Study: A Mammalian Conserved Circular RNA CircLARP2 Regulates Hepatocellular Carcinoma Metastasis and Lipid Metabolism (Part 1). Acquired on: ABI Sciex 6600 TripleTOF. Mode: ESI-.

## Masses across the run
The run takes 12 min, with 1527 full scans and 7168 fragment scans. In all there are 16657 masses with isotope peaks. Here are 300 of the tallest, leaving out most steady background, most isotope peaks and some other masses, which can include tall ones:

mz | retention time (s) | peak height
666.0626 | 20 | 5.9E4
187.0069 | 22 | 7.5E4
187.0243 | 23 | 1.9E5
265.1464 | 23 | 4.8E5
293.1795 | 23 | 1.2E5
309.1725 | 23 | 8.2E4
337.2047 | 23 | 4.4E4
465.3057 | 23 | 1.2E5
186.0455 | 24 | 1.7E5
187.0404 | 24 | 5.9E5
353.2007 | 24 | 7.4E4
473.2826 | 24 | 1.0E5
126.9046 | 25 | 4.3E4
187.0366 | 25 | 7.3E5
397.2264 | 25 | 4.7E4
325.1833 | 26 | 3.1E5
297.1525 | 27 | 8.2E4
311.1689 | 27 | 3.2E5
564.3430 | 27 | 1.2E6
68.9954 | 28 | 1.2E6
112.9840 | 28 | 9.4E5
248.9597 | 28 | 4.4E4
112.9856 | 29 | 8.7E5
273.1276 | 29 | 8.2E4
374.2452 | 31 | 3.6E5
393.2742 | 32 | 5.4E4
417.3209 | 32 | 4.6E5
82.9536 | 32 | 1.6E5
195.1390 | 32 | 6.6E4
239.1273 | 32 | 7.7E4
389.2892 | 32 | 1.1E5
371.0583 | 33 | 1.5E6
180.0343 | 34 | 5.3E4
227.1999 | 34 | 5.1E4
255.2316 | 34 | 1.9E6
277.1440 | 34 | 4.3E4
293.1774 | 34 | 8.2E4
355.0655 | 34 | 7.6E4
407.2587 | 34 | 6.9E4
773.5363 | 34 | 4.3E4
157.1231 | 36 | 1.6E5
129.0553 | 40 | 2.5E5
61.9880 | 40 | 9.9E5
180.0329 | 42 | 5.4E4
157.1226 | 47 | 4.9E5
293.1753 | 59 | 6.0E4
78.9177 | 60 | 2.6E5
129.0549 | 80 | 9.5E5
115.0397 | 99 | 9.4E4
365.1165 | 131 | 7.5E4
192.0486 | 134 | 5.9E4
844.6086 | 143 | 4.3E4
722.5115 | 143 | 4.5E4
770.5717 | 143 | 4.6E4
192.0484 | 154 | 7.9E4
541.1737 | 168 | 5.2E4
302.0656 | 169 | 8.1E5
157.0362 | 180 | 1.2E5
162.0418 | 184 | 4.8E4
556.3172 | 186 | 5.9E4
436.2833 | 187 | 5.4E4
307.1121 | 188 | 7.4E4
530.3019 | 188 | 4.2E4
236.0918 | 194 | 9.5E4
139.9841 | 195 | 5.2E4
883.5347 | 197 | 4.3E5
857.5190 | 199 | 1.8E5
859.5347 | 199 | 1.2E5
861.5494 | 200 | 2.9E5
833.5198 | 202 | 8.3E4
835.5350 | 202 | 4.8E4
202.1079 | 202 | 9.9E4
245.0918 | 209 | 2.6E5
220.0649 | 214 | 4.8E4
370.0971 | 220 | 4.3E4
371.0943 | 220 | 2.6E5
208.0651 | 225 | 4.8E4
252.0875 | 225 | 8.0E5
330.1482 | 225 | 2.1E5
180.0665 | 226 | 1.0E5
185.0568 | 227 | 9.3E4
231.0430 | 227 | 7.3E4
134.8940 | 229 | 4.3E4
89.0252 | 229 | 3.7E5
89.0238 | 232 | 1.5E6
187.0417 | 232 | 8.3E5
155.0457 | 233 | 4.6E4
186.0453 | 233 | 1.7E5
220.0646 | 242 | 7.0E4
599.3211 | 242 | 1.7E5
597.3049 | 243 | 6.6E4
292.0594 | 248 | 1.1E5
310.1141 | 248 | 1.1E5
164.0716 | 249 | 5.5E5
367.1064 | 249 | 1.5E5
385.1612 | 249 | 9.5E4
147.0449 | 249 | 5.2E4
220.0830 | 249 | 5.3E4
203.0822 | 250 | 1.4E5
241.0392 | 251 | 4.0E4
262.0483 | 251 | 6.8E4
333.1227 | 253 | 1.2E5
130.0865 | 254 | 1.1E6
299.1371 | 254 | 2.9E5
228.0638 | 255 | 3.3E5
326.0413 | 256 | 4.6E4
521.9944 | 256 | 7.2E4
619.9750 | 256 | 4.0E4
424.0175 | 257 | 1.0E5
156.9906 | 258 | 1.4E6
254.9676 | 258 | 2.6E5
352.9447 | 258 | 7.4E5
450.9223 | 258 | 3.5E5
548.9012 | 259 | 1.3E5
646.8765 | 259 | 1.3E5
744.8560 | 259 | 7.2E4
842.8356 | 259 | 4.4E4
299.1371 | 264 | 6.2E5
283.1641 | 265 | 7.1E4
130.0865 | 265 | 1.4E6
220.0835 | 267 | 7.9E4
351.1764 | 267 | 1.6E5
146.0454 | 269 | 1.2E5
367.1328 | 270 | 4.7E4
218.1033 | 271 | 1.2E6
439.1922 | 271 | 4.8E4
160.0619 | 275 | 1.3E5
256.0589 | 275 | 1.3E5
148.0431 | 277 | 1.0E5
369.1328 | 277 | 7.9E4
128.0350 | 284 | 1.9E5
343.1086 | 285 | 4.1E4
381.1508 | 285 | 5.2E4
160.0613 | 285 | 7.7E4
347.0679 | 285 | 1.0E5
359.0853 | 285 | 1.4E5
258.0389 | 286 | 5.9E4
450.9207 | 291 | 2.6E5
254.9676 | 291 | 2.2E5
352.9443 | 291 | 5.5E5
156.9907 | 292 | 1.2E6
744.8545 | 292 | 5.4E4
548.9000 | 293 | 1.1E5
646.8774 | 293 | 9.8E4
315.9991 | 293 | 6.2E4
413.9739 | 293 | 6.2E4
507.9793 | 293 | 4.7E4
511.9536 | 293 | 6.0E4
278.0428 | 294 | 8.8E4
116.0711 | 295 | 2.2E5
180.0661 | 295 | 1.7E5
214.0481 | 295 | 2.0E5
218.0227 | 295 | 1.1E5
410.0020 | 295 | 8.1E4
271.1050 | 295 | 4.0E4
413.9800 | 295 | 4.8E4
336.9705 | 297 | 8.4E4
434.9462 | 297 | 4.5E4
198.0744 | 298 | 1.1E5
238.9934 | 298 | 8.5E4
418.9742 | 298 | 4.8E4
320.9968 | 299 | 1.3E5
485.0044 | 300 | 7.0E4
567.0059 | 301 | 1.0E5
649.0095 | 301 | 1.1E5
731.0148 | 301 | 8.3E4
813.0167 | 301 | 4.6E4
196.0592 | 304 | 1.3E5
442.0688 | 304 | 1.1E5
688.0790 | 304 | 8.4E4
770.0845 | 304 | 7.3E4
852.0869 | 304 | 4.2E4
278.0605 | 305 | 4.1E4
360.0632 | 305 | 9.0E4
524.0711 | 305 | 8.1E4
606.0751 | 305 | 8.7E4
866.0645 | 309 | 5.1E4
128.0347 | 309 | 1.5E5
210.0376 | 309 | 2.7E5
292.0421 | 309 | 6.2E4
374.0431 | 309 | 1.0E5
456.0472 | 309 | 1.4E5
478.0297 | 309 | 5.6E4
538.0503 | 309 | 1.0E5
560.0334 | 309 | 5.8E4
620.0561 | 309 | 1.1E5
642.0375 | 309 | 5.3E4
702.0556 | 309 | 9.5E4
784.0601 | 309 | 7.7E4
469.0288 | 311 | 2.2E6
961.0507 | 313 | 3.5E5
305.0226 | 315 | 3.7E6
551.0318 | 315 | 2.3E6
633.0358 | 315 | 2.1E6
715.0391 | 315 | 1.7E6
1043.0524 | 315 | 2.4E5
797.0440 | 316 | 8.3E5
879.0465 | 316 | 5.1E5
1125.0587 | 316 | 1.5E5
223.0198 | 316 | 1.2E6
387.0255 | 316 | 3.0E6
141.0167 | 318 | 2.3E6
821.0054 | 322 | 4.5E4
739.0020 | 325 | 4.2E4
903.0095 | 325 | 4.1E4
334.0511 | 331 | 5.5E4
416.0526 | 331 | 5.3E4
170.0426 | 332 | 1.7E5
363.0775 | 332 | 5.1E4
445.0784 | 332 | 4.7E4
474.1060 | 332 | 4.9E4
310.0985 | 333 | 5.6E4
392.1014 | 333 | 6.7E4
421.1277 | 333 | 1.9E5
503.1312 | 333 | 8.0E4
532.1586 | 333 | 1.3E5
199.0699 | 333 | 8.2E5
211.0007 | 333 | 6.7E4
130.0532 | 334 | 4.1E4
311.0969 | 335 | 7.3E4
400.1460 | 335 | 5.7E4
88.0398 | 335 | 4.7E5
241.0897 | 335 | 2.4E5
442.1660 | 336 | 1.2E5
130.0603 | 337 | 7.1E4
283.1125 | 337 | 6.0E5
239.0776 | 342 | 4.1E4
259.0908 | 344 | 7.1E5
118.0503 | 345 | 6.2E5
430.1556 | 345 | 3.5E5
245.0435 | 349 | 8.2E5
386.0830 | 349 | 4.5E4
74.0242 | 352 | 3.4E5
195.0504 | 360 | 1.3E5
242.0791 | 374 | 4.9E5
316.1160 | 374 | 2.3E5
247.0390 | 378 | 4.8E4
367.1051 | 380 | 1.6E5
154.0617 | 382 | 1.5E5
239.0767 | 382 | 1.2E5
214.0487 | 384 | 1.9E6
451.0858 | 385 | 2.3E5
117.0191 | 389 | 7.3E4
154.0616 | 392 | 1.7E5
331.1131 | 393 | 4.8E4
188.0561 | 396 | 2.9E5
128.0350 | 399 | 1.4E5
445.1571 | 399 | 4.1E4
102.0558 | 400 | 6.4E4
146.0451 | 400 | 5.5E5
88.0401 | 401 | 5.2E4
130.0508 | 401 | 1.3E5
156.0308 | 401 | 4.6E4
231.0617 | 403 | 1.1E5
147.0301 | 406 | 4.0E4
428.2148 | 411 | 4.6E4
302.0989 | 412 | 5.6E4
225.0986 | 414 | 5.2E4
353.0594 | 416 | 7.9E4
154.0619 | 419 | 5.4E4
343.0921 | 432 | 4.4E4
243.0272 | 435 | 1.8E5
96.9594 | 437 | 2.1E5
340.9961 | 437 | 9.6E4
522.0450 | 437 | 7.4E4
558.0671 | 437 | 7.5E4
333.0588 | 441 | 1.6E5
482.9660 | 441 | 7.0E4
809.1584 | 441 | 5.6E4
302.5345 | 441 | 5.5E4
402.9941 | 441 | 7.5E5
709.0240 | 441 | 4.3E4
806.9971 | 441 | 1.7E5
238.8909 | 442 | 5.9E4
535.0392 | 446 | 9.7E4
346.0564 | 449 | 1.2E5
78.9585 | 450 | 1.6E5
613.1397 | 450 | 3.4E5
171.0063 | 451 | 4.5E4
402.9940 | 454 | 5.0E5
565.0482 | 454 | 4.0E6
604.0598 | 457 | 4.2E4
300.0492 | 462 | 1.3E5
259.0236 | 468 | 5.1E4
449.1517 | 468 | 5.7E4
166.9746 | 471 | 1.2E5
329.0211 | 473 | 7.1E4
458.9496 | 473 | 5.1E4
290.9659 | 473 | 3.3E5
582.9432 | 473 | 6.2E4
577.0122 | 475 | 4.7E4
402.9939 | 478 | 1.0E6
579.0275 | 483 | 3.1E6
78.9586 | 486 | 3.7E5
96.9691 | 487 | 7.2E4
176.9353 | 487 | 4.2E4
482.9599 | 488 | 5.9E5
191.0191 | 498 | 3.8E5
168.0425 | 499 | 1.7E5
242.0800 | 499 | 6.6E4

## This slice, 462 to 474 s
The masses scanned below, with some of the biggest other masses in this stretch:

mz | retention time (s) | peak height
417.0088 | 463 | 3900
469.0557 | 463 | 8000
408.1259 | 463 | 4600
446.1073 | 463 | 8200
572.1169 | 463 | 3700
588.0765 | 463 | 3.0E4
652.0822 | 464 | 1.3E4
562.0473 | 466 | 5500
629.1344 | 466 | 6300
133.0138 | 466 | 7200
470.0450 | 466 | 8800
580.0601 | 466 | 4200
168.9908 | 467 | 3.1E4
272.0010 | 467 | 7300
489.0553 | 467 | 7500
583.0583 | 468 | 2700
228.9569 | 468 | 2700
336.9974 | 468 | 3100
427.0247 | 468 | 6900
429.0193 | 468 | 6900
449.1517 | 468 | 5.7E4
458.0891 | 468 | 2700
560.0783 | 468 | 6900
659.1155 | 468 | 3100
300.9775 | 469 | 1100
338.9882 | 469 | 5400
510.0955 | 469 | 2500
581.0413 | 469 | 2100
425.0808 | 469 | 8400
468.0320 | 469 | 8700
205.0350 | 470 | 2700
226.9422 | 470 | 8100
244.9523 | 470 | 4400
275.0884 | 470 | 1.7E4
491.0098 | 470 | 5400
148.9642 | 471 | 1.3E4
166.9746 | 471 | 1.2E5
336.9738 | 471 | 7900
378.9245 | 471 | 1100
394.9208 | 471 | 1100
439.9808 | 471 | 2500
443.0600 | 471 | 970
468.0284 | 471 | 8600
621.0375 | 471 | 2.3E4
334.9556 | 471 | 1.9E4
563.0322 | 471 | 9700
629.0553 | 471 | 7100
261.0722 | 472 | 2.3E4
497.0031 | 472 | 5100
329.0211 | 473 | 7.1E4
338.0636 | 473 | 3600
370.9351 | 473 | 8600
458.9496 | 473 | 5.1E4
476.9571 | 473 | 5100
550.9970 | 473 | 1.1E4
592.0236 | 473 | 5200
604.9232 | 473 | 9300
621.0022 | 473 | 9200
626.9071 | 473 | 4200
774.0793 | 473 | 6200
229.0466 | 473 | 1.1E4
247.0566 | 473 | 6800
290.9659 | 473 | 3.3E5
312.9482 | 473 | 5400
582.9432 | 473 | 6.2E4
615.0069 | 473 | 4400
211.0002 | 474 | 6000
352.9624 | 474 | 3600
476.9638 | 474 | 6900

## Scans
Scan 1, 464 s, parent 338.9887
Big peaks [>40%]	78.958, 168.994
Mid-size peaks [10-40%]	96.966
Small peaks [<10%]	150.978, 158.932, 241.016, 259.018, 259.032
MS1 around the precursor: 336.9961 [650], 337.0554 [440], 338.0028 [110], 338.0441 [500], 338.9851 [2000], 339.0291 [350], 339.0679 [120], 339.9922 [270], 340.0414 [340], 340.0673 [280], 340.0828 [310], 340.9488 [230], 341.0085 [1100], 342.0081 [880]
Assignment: Likely formula C6H14O12P2 ([M-H]-, ion C6H13O12P2-). Class: Organooxygen compounds. This scan alone may not settle the call.
Fragment ions: 78.958 = O3P-
Chance of each structure for C6H14O12P2 [M-H]-: Fructose 2,6-bisphosphate, O=P(O)(O)OCC1OC(CO)(OP(=O)(O)O)C(O)C1O: 23% | Fosfructose, O=P(O)(O)OCC1OC(O)(COP(=O)(O)O)C(O)C1O: 9% | Glucose-1,6-diphosphate, O=P(O)(O)OCC1OC(OP(=O)(O)O)C(O)C(O)C1O: 4% | 1,6-di-O-phosphono-fructose, O=C(COP(=O)(O)O)C(O)C(O)C(O)COP(=O)(O)O: 3% | none of these: 61%

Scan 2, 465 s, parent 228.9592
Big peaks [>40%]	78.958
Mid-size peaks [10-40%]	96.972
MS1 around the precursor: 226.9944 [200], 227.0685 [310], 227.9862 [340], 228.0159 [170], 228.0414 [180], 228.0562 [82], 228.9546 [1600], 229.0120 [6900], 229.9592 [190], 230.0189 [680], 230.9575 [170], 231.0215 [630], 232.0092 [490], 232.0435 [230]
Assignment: Reads as inorganic or metal-containing ion.

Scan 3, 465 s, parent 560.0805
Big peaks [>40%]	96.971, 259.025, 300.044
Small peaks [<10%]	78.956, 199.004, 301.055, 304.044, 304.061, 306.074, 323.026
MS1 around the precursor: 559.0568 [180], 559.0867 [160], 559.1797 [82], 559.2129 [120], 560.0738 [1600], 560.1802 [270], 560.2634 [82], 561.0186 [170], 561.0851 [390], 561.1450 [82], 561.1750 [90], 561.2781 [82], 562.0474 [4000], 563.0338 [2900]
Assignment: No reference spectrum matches. No confident formula.

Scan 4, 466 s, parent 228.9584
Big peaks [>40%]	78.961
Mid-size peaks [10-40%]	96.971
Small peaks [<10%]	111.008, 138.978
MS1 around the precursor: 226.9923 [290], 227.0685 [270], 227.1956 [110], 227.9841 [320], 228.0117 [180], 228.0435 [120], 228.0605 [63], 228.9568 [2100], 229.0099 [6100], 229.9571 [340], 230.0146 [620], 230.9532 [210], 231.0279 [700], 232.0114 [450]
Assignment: Reads as inorganic or metal-containing ion. The spectrum may be mixed.

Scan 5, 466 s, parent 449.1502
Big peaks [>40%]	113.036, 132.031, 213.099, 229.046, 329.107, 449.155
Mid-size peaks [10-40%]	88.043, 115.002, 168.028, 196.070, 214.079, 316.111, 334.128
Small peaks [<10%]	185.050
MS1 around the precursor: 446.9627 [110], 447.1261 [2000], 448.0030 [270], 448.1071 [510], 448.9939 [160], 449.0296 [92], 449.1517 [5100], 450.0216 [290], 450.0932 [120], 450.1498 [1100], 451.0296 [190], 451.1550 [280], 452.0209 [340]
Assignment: Likely formula C16H26N4O11 ([M-H]-, ion C16H25N4O11-).
Fragment ions: 449.155 = C16H25N4O11- precursor | 229.046 = C8H9N2O6- | 132.031 = C4H6NO4- | 113.036 = C4H5N2O2-
Chance of each structure for C16H26N4O11 [M-H]-: CC(=O)NC1C(NC(=O)CC(N)C(=O)NC(CC(=O)O)C(=O)O)OC(CO)C(O)C1O (in silico): 12% | none of these: 88%

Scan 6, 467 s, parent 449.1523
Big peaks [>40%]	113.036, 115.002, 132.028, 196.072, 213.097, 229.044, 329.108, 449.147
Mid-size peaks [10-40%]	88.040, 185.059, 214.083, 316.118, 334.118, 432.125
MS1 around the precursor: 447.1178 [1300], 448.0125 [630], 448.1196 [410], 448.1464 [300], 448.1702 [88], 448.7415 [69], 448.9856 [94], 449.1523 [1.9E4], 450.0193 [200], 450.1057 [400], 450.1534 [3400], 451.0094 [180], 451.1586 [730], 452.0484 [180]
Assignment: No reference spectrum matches. Formula candidates: C16H25N4O11- 0.39; C20H25N4O6S- 0.35. Neutral losses: NH3 to 432.125. Low-mass fragments fit 88.040 C3H6NO2-.

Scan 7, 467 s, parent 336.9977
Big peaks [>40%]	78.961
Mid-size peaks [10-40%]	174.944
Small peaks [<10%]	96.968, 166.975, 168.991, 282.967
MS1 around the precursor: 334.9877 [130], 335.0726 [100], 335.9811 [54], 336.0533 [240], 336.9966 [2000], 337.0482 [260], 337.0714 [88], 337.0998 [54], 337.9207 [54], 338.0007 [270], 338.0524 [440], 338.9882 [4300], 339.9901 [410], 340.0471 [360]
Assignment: Reads as inorganic or metal-containing ion.

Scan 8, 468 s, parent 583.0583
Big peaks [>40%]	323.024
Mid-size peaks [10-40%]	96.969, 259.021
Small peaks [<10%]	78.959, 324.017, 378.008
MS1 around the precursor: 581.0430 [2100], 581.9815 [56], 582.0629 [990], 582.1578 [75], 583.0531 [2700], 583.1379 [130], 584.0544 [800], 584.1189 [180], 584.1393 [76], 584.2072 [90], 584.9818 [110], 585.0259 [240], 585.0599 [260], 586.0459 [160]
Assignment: Best ion formula, uncertain: C15H25N2O18P2-. This ion alone may not settle the call.
Fragment ions: 96.969 = H2O4P- | 78.959 = O3P-

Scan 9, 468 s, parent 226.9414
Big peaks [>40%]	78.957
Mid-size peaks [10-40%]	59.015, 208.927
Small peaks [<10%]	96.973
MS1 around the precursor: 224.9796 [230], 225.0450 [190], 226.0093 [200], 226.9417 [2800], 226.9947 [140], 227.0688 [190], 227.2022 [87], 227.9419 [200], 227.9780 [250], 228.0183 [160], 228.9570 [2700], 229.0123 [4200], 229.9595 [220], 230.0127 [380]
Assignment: Reads as inorganic or metal-containing ion. This scan alone may not settle the call.

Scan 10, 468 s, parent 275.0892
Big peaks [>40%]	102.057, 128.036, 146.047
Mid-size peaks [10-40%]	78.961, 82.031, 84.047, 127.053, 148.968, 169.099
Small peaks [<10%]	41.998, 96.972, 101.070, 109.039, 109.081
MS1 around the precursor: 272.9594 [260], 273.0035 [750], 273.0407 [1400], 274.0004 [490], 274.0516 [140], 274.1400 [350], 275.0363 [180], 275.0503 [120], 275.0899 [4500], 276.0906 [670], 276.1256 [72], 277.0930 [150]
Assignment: Ion formula C10H15N2O7-; adduct and structure open. Class: Carboxylic acids and derivatives.
Fragment ions: 169.099 = C8H13N2O2- (loss of C2H2O5) | 146.047 = C5H8NO4- (loss of C5H7NO3) | 128.036 = C5H6NO3- (loss of C5H9NO4) | 127.053 = C5H7N2O2- (loss of C5H8O5) | 102.057 = C4H8NO2- (loss of C6H7NO5) | 41.998 = CNO-

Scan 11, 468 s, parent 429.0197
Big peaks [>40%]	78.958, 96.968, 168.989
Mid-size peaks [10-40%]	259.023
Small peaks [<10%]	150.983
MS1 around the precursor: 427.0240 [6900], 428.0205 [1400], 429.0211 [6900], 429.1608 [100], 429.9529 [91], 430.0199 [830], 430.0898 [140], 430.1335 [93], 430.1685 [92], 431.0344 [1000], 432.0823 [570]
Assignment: Best ion formula, uncertain: C9H19O15P2-.
Fragment ions: 259.023 = C6H12O9P- (loss of C3H7O6P) | 168.989 = C3H6O6P- | 78.958 = O3P-

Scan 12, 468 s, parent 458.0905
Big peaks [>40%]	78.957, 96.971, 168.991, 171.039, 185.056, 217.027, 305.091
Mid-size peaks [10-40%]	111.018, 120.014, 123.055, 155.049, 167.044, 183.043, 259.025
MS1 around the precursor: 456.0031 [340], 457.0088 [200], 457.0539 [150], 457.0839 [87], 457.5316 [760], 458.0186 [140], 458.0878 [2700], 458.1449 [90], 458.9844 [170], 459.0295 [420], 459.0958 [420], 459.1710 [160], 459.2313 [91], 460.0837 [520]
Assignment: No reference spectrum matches. No confident formula.

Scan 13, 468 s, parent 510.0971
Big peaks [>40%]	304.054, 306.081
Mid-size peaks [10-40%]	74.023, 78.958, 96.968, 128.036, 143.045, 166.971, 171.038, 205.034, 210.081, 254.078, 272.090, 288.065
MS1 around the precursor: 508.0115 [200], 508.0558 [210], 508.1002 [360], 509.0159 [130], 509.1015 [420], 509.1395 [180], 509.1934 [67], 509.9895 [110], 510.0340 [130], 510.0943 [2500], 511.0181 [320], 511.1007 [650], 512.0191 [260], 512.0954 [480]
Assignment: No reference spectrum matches. Formula candidates: C25H21NO9P- 0.12. Low-mass fragments fit 143.045 C5H7N2O3-, 74.023 C2H4NO2-.

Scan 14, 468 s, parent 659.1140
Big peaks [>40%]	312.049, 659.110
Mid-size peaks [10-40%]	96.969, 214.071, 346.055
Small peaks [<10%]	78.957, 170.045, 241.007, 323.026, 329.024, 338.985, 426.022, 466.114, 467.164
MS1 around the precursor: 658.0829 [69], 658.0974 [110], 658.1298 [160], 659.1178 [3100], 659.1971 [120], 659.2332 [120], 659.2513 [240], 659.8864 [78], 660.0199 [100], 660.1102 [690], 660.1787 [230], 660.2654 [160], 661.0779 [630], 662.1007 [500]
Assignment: Best ion formula, uncertain: C20H25N10O12P2-.
Fragment ions: 659.110 = C20H25N10O12P2- precursor | 96.969 = H2O4P-

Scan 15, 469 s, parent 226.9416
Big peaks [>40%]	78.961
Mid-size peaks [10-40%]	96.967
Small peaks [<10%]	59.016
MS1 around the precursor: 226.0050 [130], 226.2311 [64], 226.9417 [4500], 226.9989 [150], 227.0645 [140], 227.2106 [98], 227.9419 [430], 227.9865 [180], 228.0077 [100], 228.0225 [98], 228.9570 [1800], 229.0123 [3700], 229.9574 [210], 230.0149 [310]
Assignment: Reads as inorganic or metal-containing ion.

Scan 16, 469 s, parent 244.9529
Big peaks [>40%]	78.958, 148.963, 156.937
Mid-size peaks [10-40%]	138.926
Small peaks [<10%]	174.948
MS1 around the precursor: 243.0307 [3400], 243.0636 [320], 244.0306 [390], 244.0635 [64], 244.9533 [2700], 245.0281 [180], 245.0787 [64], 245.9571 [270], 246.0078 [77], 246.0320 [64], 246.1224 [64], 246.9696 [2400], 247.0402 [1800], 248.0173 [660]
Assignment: Reads as inorganic or metal-containing ion.

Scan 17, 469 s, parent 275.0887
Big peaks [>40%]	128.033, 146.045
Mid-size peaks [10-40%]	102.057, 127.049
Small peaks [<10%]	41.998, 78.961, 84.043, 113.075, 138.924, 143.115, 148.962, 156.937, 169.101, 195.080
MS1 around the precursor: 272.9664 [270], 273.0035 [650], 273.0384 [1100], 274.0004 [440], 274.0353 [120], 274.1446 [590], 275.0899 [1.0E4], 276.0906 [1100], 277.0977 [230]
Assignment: Ion formula C10H15N2O7-; adduct and structure open.

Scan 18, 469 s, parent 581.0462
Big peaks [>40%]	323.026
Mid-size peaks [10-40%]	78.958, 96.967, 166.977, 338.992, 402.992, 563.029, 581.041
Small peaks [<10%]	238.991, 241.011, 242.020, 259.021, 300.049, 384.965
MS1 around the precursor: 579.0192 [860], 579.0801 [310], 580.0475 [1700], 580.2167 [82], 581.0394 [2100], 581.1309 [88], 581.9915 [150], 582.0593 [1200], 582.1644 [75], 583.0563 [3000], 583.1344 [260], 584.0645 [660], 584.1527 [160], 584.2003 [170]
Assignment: Best ion formula, uncertain: C15H23N2O18P2-. Class: Pyrimidine nucleotides.
Fragment ions: 581.041 = C15H23N2O18P2- precursor | 563.029 = C15H21N2O17P2- (loss of H2O) | 166.977 = C2H5N2O3P2- | 78.958 = O3P-

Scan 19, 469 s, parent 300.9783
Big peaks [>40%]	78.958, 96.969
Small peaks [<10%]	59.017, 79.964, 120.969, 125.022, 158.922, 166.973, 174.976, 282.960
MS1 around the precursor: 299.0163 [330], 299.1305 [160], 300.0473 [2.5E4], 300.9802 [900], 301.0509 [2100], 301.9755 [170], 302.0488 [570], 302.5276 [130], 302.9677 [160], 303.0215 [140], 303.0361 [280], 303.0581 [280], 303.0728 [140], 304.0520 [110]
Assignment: Reads as inorganic or metal-containing ion. The spectrum may be mixed.

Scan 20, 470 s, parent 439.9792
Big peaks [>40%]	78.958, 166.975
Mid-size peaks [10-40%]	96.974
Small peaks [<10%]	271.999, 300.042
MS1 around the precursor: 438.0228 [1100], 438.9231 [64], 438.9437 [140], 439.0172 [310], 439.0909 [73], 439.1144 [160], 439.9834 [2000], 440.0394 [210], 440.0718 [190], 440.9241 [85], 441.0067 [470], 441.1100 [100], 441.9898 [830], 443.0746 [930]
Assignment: Reads as inorganic or metal-containing ion.

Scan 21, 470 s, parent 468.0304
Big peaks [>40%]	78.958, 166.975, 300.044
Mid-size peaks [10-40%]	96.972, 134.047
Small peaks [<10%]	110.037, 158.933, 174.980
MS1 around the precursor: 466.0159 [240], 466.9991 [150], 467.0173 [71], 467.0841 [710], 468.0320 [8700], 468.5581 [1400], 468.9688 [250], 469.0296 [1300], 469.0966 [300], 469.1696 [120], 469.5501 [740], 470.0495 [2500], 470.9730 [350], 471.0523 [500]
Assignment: Reads as inorganic or metal-containing ion.

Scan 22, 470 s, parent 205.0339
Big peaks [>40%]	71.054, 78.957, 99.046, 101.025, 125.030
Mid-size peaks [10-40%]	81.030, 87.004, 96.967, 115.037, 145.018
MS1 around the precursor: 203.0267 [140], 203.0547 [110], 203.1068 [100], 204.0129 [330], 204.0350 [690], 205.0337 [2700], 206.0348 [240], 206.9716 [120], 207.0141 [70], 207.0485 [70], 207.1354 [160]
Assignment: Ion formula C7H9O7-; adduct and structure open. This scan alone may not settle the call. Much of the strong signal is not assigned to this ion.

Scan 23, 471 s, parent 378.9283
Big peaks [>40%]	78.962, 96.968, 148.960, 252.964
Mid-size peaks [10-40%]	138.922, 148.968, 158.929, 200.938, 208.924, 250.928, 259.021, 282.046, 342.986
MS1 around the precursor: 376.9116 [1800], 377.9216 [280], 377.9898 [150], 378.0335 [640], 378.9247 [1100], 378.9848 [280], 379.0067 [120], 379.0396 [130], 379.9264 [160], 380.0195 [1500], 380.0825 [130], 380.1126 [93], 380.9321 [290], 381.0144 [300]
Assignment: Reads as inorganic or metal-containing ion.

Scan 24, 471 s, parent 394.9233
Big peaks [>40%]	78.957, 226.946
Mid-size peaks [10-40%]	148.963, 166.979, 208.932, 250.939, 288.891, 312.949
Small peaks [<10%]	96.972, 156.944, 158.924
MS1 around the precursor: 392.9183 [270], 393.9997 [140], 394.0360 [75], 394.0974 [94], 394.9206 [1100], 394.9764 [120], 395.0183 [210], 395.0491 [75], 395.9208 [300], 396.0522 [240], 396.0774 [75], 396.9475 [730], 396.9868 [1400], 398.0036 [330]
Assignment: Reads as inorganic or metal-containing ion.

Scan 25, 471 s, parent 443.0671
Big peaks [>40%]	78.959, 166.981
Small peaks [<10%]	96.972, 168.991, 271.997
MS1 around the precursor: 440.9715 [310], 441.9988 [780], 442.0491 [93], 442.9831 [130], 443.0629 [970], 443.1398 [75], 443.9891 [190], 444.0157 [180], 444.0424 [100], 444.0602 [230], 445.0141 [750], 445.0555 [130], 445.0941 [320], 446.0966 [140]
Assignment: Reads as inorganic or metal-containing ion.

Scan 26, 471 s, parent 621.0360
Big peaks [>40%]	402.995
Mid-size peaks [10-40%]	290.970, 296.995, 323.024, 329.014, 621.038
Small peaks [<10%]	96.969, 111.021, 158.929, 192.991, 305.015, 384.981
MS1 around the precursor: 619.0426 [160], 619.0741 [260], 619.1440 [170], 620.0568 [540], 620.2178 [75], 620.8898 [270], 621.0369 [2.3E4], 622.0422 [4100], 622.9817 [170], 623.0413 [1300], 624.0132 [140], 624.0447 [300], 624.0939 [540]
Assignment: Likely formula C17H24N2O19P2 ([M-H]-, ion C17H23N2O19P2-).
Fragment ions: 621.038 = C17H23N2O19P2- precursor | 192.991 = C5H6O6P- | 111.021 = C2H8O3P- | 96.969 = H2O4P-
Chance of each structure for C17H24N2O19P2 [M-H]-: CC(=O)OC1C(O)C(OP(=O)(O)OP(=O)(O)OCC2OC(n3ccc(=O)[nH]c3=O)C(O)C2O)OC(C(=O)O)C1O (in silico): 11% | CC(=O)OC1C(C(=O)O)OC(OP(=O)(O)OP(=O)(O)OCC2OC(n3ccc(=O)[nH]c3=O)C(O)C2O)C(O)C1O (in silico): 5% | CC(=O)OC1C(OP(=O)(O)OP(=O)(O)OCC2OC(n3ccc(=O)[nH]c3=O)C(O)C2O)OC(C(=O)O)C(O)C1O (in silico): 3% | none of these: 81%

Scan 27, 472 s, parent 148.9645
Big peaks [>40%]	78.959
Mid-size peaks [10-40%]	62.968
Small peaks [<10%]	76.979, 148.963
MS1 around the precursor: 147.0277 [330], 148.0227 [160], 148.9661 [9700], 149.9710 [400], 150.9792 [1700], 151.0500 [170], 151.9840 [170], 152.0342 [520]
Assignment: Likely formula C3H3O5P ([M-H]-, ion C3H2O5P-).
Fragment ions: 148.963 = C3H2O5P- precursor | 78.959 = O3P- (loss of C3H2O2)
Chance of each structure for C3H3O5P [M-H]-: 2-oxo-3-phosphopropanoic acid, O=C(O)C(=O)CP(=O)=O: 13% | 3-phosphonoprop-2-ynoic acid, O=C(O)C#CP(=O)(O)O: 8% | C#CC(=O)OP(=O)(O)O (in silico): 7% | CC(=O)C12OP(=O)(O1)O2: 5% | none of these: 67%

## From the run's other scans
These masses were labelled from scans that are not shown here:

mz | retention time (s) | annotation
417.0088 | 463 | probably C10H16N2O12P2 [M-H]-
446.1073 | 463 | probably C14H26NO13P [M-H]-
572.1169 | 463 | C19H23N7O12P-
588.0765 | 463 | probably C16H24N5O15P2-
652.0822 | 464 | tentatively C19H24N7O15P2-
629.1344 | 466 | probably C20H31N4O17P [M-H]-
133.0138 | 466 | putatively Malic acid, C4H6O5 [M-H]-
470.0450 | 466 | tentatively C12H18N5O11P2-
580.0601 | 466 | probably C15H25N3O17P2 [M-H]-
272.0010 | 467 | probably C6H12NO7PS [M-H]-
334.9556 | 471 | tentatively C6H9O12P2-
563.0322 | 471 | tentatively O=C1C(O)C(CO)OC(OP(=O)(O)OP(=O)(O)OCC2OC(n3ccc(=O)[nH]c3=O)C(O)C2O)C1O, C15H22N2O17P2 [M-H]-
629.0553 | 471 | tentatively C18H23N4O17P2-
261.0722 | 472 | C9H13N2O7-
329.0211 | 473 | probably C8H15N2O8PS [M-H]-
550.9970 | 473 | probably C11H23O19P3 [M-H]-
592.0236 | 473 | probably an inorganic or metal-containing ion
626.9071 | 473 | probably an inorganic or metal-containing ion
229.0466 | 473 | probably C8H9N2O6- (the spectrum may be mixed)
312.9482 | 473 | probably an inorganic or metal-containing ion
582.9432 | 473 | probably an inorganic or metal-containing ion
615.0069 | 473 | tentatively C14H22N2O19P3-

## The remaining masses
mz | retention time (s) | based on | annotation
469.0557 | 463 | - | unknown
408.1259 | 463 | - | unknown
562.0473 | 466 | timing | probably [M-H-H2O]- of the molecule that gives 580.0601 (C15H25N3O17P2)
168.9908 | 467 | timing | probably [M+Cl]- of the molecule that gives 133.0138 (putatively Malic acid)
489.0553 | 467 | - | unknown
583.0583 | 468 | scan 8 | tentatively C15H25N2O18P2-
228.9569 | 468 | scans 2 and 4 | probably an inorganic or metal-containing ion
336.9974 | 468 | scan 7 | probably an inorganic or metal-containing ion
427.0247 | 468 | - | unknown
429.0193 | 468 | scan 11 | tentatively C9H19O15P2-
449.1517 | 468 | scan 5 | probably C16H26N4O11 [M-H]-
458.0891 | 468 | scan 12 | unknown
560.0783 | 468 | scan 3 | unknown
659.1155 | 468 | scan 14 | tentatively C20H25N10O12P2-
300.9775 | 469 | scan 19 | probably an inorganic or metal-containing ion
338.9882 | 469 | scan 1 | probably C6H14O12P2 [M-H]-
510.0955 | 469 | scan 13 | unknown
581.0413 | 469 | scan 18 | tentatively C15H23N2O18P2-
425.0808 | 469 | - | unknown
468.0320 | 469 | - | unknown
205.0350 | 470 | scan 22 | probably C7H9O7- (the spectrum may be mixed)
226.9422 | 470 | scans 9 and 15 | probably an inorganic or metal-containing ion
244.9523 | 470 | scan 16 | probably an inorganic or metal-containing ion
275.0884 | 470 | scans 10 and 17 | C10H15N2O7-
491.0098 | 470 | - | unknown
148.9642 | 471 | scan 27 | probably C3H3O5P [M-H]-
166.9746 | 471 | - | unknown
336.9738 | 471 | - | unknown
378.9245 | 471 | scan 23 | probably an inorganic or metal-containing ion
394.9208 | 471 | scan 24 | probably an inorganic or metal-containing ion
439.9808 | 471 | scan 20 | probably an inorganic or metal-containing ion
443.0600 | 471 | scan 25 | probably an inorganic or metal-containing ion
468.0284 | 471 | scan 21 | probably an inorganic or metal-containing ion
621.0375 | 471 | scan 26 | probably C17H24N2O19P2 [M-H]-
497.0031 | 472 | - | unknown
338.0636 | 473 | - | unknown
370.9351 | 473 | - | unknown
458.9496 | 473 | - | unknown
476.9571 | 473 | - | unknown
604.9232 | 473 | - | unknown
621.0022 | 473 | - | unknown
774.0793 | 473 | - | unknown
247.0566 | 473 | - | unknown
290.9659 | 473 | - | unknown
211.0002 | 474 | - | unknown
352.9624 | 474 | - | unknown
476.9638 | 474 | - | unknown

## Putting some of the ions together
- At 466 s, 2 masses probably come from one molecule, putatively Malic acid (C4H6O5): 133.0138 [M-H]- and 168.9908 [M+Cl]-.
- At 466 s, 2 masses probably come from one molecule, C15H25N3O17P2: 580.0601 [M-H]- and 562.0473 [M-H-H2O]-.